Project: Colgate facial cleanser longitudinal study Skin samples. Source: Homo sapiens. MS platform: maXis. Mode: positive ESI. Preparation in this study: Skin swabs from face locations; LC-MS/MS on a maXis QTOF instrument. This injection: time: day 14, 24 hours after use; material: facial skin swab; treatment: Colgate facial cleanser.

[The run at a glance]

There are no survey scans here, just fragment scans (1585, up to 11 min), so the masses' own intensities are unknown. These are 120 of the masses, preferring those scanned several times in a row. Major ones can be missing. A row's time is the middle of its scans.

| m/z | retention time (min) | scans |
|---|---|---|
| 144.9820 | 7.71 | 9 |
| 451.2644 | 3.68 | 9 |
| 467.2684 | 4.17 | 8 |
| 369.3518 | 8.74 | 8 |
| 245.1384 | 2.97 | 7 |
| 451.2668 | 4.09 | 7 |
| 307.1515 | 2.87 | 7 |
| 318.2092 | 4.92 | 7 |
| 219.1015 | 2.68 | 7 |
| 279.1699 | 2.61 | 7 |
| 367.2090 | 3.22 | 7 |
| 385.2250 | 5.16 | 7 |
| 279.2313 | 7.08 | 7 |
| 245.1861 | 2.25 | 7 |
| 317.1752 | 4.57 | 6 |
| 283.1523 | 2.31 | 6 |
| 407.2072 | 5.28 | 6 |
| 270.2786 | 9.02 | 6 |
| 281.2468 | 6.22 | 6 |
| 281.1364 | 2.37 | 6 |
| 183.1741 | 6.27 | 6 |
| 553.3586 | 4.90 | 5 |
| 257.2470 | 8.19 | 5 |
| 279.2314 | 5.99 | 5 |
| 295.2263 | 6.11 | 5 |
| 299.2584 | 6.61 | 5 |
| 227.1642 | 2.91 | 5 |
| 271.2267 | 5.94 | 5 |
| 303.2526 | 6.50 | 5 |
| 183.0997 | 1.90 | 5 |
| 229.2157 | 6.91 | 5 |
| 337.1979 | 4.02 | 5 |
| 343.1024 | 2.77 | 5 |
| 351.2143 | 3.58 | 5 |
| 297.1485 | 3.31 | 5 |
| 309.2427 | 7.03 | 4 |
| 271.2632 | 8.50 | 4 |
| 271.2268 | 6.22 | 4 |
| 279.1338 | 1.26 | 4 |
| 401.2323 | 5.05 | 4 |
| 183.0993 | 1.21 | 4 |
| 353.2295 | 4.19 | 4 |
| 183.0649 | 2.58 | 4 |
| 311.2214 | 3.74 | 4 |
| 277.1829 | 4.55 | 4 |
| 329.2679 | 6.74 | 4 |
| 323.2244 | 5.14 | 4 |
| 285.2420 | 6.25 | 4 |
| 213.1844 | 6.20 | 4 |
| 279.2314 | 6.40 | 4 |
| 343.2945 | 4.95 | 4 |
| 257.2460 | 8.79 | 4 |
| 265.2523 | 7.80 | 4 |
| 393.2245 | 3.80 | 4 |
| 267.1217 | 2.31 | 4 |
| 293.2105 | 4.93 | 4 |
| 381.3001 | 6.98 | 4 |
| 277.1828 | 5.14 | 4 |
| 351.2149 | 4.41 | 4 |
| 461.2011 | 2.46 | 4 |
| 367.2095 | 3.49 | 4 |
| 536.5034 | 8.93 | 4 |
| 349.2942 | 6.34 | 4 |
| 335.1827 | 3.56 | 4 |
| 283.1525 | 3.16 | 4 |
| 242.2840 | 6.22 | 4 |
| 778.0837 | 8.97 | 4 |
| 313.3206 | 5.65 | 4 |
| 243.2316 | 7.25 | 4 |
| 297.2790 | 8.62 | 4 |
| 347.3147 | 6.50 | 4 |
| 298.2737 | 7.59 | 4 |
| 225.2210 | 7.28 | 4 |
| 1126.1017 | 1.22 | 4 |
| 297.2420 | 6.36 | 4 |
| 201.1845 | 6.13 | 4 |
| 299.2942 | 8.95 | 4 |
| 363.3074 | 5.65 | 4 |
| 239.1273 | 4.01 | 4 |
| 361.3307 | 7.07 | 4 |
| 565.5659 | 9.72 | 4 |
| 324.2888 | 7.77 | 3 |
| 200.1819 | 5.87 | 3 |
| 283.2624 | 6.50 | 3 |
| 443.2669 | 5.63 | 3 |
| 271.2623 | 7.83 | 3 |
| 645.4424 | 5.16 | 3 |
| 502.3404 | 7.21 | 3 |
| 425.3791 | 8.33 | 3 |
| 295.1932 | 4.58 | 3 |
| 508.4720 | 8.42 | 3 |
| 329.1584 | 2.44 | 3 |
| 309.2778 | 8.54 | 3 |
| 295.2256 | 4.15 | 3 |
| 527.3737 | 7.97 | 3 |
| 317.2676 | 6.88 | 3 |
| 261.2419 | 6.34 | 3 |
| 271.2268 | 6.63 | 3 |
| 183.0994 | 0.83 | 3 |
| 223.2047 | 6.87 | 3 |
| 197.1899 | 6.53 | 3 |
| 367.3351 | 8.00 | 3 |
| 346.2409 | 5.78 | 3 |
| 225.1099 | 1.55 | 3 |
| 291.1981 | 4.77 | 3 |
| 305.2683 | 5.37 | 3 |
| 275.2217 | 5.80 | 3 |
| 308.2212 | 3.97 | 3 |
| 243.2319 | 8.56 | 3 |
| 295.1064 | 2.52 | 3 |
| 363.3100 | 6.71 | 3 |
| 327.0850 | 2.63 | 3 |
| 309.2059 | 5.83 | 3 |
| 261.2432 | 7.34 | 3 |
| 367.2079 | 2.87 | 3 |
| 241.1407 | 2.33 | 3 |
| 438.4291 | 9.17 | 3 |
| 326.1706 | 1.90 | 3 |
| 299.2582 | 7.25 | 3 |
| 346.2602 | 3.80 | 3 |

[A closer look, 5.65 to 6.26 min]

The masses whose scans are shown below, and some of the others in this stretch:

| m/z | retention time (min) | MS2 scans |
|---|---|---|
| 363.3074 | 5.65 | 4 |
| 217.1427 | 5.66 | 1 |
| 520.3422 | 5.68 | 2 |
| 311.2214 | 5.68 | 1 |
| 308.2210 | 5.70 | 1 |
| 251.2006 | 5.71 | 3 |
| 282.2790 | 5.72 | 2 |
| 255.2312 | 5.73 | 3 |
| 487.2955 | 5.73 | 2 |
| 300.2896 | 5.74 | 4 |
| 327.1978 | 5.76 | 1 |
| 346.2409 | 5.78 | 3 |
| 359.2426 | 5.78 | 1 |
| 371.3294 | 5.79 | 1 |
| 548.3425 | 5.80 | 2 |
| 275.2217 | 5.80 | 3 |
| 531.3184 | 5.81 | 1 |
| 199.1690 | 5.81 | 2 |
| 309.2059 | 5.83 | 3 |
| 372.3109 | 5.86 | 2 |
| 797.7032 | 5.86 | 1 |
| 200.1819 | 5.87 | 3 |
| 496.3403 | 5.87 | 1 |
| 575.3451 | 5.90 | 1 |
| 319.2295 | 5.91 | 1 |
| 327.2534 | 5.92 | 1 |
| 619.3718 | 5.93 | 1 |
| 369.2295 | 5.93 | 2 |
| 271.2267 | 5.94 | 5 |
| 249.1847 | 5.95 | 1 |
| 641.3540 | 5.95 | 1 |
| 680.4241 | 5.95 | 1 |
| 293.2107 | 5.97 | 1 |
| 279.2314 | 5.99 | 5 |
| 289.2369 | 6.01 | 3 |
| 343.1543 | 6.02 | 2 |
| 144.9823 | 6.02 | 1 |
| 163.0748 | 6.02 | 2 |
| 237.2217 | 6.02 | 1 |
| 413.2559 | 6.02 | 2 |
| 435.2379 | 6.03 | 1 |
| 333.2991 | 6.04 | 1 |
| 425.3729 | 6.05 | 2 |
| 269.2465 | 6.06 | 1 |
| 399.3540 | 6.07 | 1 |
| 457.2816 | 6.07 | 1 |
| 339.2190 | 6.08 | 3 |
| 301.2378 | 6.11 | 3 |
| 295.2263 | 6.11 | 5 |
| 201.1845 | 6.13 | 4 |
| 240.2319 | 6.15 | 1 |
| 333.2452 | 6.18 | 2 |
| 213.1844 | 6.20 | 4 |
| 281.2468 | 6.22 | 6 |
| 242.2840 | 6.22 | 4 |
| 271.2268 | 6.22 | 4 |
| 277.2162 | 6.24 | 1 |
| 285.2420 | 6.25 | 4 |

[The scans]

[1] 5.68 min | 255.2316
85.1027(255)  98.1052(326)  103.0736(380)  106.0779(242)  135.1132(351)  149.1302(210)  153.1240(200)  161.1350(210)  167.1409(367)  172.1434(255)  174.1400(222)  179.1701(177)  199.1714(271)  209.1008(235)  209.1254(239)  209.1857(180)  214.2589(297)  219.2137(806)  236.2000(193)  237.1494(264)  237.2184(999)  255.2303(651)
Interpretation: Ion formula C16H31O2+; adduct and structure open. Much of the strong signal is not assigned to this ion.

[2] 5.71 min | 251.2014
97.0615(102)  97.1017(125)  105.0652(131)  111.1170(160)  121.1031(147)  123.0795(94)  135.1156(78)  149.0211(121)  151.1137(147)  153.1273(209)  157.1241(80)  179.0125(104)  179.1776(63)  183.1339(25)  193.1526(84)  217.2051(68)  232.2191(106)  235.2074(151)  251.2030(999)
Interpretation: Small ions: 111.1170 C8H15+, 97.1017 C7H13+.

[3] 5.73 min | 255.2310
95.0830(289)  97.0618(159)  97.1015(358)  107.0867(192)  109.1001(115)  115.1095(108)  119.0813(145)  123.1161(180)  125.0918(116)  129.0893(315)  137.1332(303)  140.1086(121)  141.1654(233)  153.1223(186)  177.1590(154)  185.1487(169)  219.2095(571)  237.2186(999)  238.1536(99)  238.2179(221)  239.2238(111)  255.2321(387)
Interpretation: Likely formula C16H30O2 ([M+H]+, ion C16H31O2+).

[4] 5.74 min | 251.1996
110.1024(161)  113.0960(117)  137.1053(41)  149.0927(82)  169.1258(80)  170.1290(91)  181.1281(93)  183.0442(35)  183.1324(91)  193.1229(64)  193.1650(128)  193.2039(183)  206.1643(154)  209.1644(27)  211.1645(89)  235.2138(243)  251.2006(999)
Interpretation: Ion formula C16H27O2+; adduct and structure open. A better scan would help confirm this.

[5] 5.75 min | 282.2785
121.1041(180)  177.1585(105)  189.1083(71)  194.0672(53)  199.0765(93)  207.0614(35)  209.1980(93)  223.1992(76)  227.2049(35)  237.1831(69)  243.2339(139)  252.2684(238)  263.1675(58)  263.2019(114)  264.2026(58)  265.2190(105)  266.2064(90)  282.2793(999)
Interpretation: Likely formula C18H35NO ([M+H]+, ion C18H36NO+).

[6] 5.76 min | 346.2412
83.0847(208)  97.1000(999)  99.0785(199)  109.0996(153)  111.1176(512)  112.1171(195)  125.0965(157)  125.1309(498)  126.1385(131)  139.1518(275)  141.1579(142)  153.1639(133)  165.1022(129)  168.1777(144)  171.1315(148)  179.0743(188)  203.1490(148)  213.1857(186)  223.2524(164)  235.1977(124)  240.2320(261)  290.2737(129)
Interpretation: Best ion formula, uncertain: C18H36NO3S+.
Ranked candidates for C18H35NO3S [M+H]+:
- CCC1CC1C(O)NS(=O)(=O)C1(C(C)(C)CCCC(C)C)CC1 0.18
- none of these 0.82
Fragment ions:
- 83.0847 C6H11+
- 97.1000 C7H13+
- 111.1176 C8H15+
- 125.0965 C8H13O+
- 153.1639 C11H21+ (loss of C7H15NO3S)
- 179.0743 C7H15O3S+ (loss of C11H21N)
- 213.1857 C13H25O2+ (loss of C5H11NOS)
- 240.2320 C15H30NO+ (loss of C3H6O2S)

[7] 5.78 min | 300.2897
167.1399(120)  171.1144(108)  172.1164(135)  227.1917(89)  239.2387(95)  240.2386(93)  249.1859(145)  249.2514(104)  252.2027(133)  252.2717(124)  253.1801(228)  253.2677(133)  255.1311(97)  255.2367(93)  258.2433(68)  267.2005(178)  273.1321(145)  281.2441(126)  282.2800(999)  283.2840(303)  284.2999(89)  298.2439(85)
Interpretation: Ion formula C18H38NO2+; adduct and structure open. Much of the strong signal is not assigned to this ion.

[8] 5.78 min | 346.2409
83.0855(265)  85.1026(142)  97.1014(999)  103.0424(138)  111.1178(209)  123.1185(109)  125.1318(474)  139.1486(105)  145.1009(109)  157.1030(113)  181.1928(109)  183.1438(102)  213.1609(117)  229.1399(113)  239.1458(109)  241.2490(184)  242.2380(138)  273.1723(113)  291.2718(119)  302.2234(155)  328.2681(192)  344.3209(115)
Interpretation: Best ion formula, uncertain: C18H36NO3S+.
Fragment ions:
- 83.0855 C6H11+
- 97.1014 C7H13+
- 111.1178 C8H15+
- 125.1318 C9H17+
- 139.1486 C10H19+
- 145.1009 C11H13+
- 157.1030 C9H17S+ (loss of C9H19NO3)

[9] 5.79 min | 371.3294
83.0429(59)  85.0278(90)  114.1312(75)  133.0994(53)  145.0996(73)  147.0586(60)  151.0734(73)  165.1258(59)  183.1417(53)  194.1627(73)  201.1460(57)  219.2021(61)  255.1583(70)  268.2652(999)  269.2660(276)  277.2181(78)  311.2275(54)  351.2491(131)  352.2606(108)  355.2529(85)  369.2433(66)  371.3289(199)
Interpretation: Best ion formula, uncertain: C21H43N2O3+. A better scan would help confirm this.
Fragment ions:
- 85.0278 C4H5O2+
- 145.0996 C11H13+
- 165.1258 C11H17O+
- 268.2652 C17H34NO+ (loss of C4H9NO2)
- 371.3289 C21H43N2O3+ (precursor)

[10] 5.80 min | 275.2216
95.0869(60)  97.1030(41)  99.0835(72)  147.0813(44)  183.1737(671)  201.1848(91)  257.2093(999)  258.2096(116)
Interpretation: Lipid MG 12:0 (C15H30O4, [M+H]+); chains and positions are not fixed. A better scan would help confirm this.
Fragment ions:
- 183.1737 C12H23O+ (loss of C3H8O3)
- 201.1848 C12H25O2+ (loss of C3H6O2)
- 257.2093 C15H29O3+ (loss of H2O)

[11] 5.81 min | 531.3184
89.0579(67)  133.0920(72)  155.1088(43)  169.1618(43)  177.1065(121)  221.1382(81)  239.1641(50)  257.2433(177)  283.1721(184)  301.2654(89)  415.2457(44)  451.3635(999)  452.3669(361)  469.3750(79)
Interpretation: Tentatively CCCCCCCCCCCCOCCOCCOCCOCCOCCOCCOS(=O)(=O)O or a related isomer (C24H50O10S, [M+H]+). Class: Organic sulfuric acids and derivatives. A better scan would help confirm this.
Fragment ions:
- 221.1382 C10H21O5+
- 239.1641 C14H23O3+
- 283.1721 C16H27O2S+
- 451.3635 C24H51O7+ (loss of SO3)

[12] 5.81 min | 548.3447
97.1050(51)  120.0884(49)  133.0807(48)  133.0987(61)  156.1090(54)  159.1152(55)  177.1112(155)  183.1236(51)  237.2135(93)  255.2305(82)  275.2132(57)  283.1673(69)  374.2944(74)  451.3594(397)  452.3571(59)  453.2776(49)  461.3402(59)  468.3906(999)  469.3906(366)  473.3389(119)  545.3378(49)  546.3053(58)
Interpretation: Elutes with scan 11, and the two masses fit one molecule, C24H50O10S, as [M+H]+ there and [M+NH4]+ here. That would make the ion C24H54NO10S+.

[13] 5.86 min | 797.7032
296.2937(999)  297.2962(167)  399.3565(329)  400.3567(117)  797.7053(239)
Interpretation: Ion formula C46H93N4O6+; adduct and structure open. Class: Carboxylic acids and derivatives.
Fragment ions:
- 296.2937 C19H38NO+
- 399.3565 C23H47N2O3+
- 400.3567 C27H46NO+
- 797.7053 C46H93N4O6+ (precursor)

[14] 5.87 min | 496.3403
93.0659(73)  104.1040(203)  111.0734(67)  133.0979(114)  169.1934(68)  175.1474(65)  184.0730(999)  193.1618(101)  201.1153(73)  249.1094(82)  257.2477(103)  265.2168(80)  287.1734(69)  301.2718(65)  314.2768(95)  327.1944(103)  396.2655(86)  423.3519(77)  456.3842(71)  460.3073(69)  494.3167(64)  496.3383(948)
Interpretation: Ion formula C24H51NO7P+; adduct and structure open. Class: Glycerophospholipids.
Fragment ions:
- 175.1474 C13H19+
- 184.0730 C5H15NO4P+
- 257.2477 C16H33O2+
- 265.2168 C17H29O2+
- 301.2718 C18H37O3+ (loss of C6H14NO4P)
- 327.1944 C14H32O6P+ (loss of C10H19NO)
- 396.2655 C22H39NO3P+
- 496.3383 C24H51NO7P+ (precursor)

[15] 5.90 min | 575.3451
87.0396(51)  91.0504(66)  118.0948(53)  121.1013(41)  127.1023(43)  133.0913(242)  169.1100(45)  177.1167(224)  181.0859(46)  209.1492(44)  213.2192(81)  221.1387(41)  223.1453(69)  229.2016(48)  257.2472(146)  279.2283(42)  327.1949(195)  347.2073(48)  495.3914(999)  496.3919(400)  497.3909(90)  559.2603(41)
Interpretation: Tentatively CCCCCCCCCCCCOCCOCCOCCOCCOCCOCCOCCOS(=O)(=O)O or a related isomer (C26H54O11S, [M+H]+). A better scan would help confirm this.
Fragment ions:
- 121.1013 C9H13+
- 181.0859 C10H13O3+
- 213.2192 C14H29O+
- 221.1387 C10H21O5+
- 257.2472 C16H33O2+
- 495.3914 C26H55O8+ (loss of SO3)

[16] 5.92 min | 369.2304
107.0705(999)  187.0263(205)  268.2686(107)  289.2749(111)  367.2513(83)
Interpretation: Likely formula C17H36O6S ([M+H]+, ion C17H37O6S+). Class: Organic sulfuric acids and derivatives.
Ranked candidates for C17H36O6S [M+H]+:
- 2-(2-tridecoxyethoxy)ethyl hydrogen sulfate, CCCCCCCCCCCCCOCCOCCOS(=O)(=O)O 0.46
- 2-(2-tridecan-2-yloxyethoxy)ethyl hydrogen sulfate, CCCCCCCCCCCC(C)OCCOCCOS(=O)(=O)O 0.12
- none of these 0.42
Fragment ions:
- 107.0705 C4H11O3+
- 187.0263 C4H11O6S+ (loss of C13H26)
- 289.2749 C17H37O3+ (loss of SO3)

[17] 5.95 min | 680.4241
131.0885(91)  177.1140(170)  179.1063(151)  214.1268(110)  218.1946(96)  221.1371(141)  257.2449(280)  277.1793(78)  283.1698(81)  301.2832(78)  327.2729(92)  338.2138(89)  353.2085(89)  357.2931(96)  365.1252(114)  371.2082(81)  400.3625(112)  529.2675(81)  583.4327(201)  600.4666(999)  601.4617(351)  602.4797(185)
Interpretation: Best ion formula, uncertain: C30H66NO13S+. Another ion of the same compound would help confirm this.

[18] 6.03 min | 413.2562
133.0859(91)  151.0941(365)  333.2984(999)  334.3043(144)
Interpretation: Tentatively 2-[2-(2-tridecoxyethoxy)ethoxy]ethyl hydrogen sulfate, CCCCCCCCCCCCCOCCOCCOCCOS(=O)(=O)O or a related isomer (C19H40O7S, [M+H]+). A better scan would help confirm this.
Fragment ions:
- 133.0859 C6H13O3+
- 333.2984 C19H41O4+ (loss of SO3)

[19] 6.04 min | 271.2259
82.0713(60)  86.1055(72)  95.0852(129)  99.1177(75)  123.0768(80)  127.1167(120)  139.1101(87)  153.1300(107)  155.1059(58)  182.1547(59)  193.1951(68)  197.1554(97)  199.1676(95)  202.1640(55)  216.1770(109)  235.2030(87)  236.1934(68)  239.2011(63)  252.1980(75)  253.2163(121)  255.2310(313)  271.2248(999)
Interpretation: Ion formula C16H31O3+; adduct and structure open.

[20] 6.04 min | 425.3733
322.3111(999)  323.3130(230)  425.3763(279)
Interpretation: Likely formula C25H48N2O3 ([M+H]+, ion C25H49N2O3+). A better scan would help confirm this.
Ranked candidates:
- CCCCCCCCC=CCCCCCCCC(=O)NCCC[N+](C)(C)CC(=O)[O-] as [M+H]+ 0.34
- CCCCCCCCC=CCCCCCCCC(=O)NCCC[N+](C)(C)CC(=O)O as [M]+ 0.17
- CCCCCCC=CCCCCCCCCCC(=O)NCCC[N+](C)(C)CC(=O)[O-] as [M+H]+ 0.05
- none of these 0.44
Fragment ions:
- 322.3111 C21H40NO+ (loss of C4H9NO2)
- 425.3763 C25H49N2O3+ (precursor)

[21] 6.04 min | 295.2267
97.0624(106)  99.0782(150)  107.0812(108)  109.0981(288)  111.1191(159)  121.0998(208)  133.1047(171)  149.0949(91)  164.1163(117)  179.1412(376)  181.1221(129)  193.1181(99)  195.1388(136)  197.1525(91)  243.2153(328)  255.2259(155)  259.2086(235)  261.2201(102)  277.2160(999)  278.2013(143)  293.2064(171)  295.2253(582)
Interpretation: Likely formula C18H30O3 ([M+H]+, ion C18H31O3+).

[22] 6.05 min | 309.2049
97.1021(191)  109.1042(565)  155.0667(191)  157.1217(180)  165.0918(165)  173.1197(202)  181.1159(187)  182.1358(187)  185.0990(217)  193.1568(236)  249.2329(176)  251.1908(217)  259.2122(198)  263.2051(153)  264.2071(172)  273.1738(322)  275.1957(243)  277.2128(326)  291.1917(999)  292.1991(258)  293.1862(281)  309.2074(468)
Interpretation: Best ion formula, uncertain: C18H29O4+. A better scan would help confirm this. Much of the strong signal is not assigned to this ion.

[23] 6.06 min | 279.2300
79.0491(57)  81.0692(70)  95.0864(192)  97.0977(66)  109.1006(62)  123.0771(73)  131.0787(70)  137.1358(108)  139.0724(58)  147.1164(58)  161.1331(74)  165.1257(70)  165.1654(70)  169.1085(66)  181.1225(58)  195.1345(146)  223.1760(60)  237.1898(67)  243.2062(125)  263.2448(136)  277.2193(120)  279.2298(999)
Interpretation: Best ion formula, uncertain: C18H31O2+.

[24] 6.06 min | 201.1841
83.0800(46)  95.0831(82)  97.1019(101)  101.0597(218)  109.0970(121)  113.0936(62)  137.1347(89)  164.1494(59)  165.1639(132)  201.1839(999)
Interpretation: Ion formula C12H25O2+; adduct and structure open.

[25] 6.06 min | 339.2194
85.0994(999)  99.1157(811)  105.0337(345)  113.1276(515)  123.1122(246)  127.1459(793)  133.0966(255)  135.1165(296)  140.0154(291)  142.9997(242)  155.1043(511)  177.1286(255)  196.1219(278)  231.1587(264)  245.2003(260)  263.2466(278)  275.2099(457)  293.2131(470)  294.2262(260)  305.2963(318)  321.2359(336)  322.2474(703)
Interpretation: Best ion formula, uncertain: C16H35O5S+. Much of the strong signal is not assigned to this ion.

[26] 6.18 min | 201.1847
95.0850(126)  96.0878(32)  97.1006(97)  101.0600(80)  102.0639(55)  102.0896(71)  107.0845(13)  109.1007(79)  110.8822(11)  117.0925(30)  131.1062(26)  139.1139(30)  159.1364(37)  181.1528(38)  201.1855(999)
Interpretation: Ion formula C12H25O2+; adduct and structure open.
Fragment ions:
- 95.0850 C7H11+
- 97.1006 C7H13+ (loss of C5H12O2)
- 101.0600 C5H9O2+ (loss of C7H16)
- 107.0845 C8H11+
- 109.1007 C8H13+
- 131.1062 C7H15O2+ (loss of C5H10)
- 159.1364 C9H19O2+ (loss of C3H6)
- 201.1855 C12H25O2+ (precursor)

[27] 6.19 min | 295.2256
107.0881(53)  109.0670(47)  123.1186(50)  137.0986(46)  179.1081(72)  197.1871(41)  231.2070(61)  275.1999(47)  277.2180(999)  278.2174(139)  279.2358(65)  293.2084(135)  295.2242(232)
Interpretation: Likely formula C18H30O3 ([M+H]+, ion C18H31O3+).
Fragment ions:
- 277.2180 C18H29O2+ (loss of H2O)
- 295.2242 C18H31O3+ (precursor)

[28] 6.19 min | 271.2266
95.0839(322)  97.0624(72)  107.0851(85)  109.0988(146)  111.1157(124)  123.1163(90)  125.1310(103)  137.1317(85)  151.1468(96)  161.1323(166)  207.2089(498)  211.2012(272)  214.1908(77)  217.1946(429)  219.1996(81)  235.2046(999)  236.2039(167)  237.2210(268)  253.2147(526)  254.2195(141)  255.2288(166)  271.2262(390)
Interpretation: Ion formula C16H31O3+; adduct and structure open.
Fragment ions:
- 107.0851 C8H11+
- 111.1157 C8H15+ (loss of C8H16O3)
- 123.1163 C9H15+ (loss of C7H16O3)
- 125.1310 C9H17+ (loss of C7H14O3)
- 137.1317 C10H17+ (loss of C6H14O3)
- 151.1468 C11H19+ (loss of C5H12O3)
- 207.2089 C15H27+ (loss of CH2O2 + H2O)
- 217.1946 C16H25+ (loss of 3 H2O)
- 235.2046 C16H27O+ (loss of 2 H2O)
- 253.2147 C16H29O2+ (loss of H2O)
- 271.2262 C16H31O3+ (precursor)

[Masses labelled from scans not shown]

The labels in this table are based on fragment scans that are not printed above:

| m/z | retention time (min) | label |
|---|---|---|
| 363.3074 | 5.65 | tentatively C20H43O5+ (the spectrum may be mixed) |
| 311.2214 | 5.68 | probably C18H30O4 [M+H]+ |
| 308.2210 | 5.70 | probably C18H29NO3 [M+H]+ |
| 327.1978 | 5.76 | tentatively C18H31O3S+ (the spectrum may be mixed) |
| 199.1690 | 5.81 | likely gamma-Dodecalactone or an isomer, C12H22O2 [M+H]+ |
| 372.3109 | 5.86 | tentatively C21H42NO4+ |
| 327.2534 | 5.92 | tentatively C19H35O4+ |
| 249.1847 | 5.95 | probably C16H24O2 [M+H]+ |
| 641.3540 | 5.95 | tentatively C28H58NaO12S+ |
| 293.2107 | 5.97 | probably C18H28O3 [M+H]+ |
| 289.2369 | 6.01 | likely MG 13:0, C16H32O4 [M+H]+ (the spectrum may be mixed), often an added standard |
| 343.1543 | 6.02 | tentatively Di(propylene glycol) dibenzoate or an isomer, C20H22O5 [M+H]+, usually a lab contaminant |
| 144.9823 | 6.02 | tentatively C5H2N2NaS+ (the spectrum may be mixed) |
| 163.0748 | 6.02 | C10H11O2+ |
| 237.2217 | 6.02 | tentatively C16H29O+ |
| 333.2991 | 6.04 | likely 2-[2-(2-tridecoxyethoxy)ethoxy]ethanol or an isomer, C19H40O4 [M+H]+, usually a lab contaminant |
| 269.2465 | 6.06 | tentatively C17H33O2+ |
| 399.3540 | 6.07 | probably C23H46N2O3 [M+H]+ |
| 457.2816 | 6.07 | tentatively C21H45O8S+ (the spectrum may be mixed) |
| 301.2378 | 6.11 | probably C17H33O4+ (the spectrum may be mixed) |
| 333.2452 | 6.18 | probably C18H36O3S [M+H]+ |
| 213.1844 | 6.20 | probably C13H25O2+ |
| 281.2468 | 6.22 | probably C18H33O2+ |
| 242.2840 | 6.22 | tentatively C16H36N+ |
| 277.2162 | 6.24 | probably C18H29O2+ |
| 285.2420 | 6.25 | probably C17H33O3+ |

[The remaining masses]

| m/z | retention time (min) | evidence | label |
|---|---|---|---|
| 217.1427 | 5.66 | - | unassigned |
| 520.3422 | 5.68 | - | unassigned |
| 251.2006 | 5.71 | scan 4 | probably C16H27O2+ |
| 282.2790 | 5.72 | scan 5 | probably C18H35NO [M+H]+ |
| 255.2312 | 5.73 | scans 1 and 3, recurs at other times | probably C16H30O2 [M+H]+ (perhaps background, or a peak's tail) |
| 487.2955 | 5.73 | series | probably an ethoxylated polymer, one of a series with steps of C2H4O |
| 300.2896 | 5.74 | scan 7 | probably C18H38NO2+ (the spectrum may be mixed) |
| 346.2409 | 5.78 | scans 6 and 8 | tentatively C18H36NO3S+ |
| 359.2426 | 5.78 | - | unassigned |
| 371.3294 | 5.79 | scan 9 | tentatively C21H43N2O3+ |
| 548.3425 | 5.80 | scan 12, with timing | probably [M+NH4]+ of the molecule that gives 531.3184 (tentatively CCCCCCCCCCCCOCCOCCOCCOCCOCCOCCOS(=O)(=O)O or an isomer), usually a lab contaminant |
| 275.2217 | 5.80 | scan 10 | likely MG 12:0, C15H30O4 [M+H]+ |
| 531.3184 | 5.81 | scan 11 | tentatively CCCCCCCCCCCCOCCOCCOCCOCCOCCOCCOS(=O)(=O)O or an isomer, C24H50O10S [M+H]+, usually a lab contaminant |
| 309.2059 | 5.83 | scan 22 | tentatively C18H29O4+ (the spectrum may be mixed) |
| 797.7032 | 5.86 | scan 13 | C46H93N4O6+ |
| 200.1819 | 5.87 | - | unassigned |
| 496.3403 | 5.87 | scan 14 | C24H51NO7P+ |
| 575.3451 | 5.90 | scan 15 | tentatively CCCCCCCCCCCCOCCOCCOCCOCCOCCOCCOCCOS(=O)(=O)O or an isomer, C26H54O11S [M+H]+, usually a lab contaminant |
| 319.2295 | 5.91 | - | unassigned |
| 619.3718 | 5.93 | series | probably an ethoxylated polymer, one of a series with steps of C2H4O |
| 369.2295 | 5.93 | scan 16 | probably C17H36O6S [M+H]+ |
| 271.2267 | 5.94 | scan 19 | probably C16H31O3+ |
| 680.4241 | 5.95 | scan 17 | tentatively C30H66NO13S+ |
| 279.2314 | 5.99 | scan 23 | tentatively C18H31O2+ |
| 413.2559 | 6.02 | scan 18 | tentatively 2-[2-(2-tridecoxyethoxy)ethoxy]ethyl hydrogen sulfate or an isomer, C19H40O7S [M+H]+, usually a lab contaminant |
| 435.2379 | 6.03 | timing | probably [M+Na]+ of the molecule that gives 413.2559 (C19H40O7S), usually a lab contaminant |
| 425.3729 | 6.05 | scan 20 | probably C25H48N2O3 [M+H]+ |
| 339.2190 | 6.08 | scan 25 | tentatively C16H35O5S+ (the spectrum may be mixed), in a PEG-type series, so probably a contaminant |
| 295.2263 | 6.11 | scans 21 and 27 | probably C18H30O3 [M+H]+ |
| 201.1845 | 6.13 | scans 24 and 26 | probably C12H25O2+ |
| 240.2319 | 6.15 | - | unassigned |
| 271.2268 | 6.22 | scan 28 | C16H31O3+ |

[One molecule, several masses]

- At 5.81 min, 2 masses probably come from one molecule, tentatively CCCCCCCCCCCCOCCOCCOCCOCCOCCOCCOS(=O)(=O)O or an isomer (C24H50O10S), usually a lab contaminant: 531.3184 [M+H]+ and 548.3425 [M+NH4]+.
- At 6.02 min, 2 masses probably come from one molecule, tentatively 2-[2-(2-tridecoxyethoxy)ethoxy]ethyl hydrogen sulfate or an isomer (C19H40O7S), usually a lab contaminant: 413.2559 [M+H]+ and 435.2379 [M+Na]+.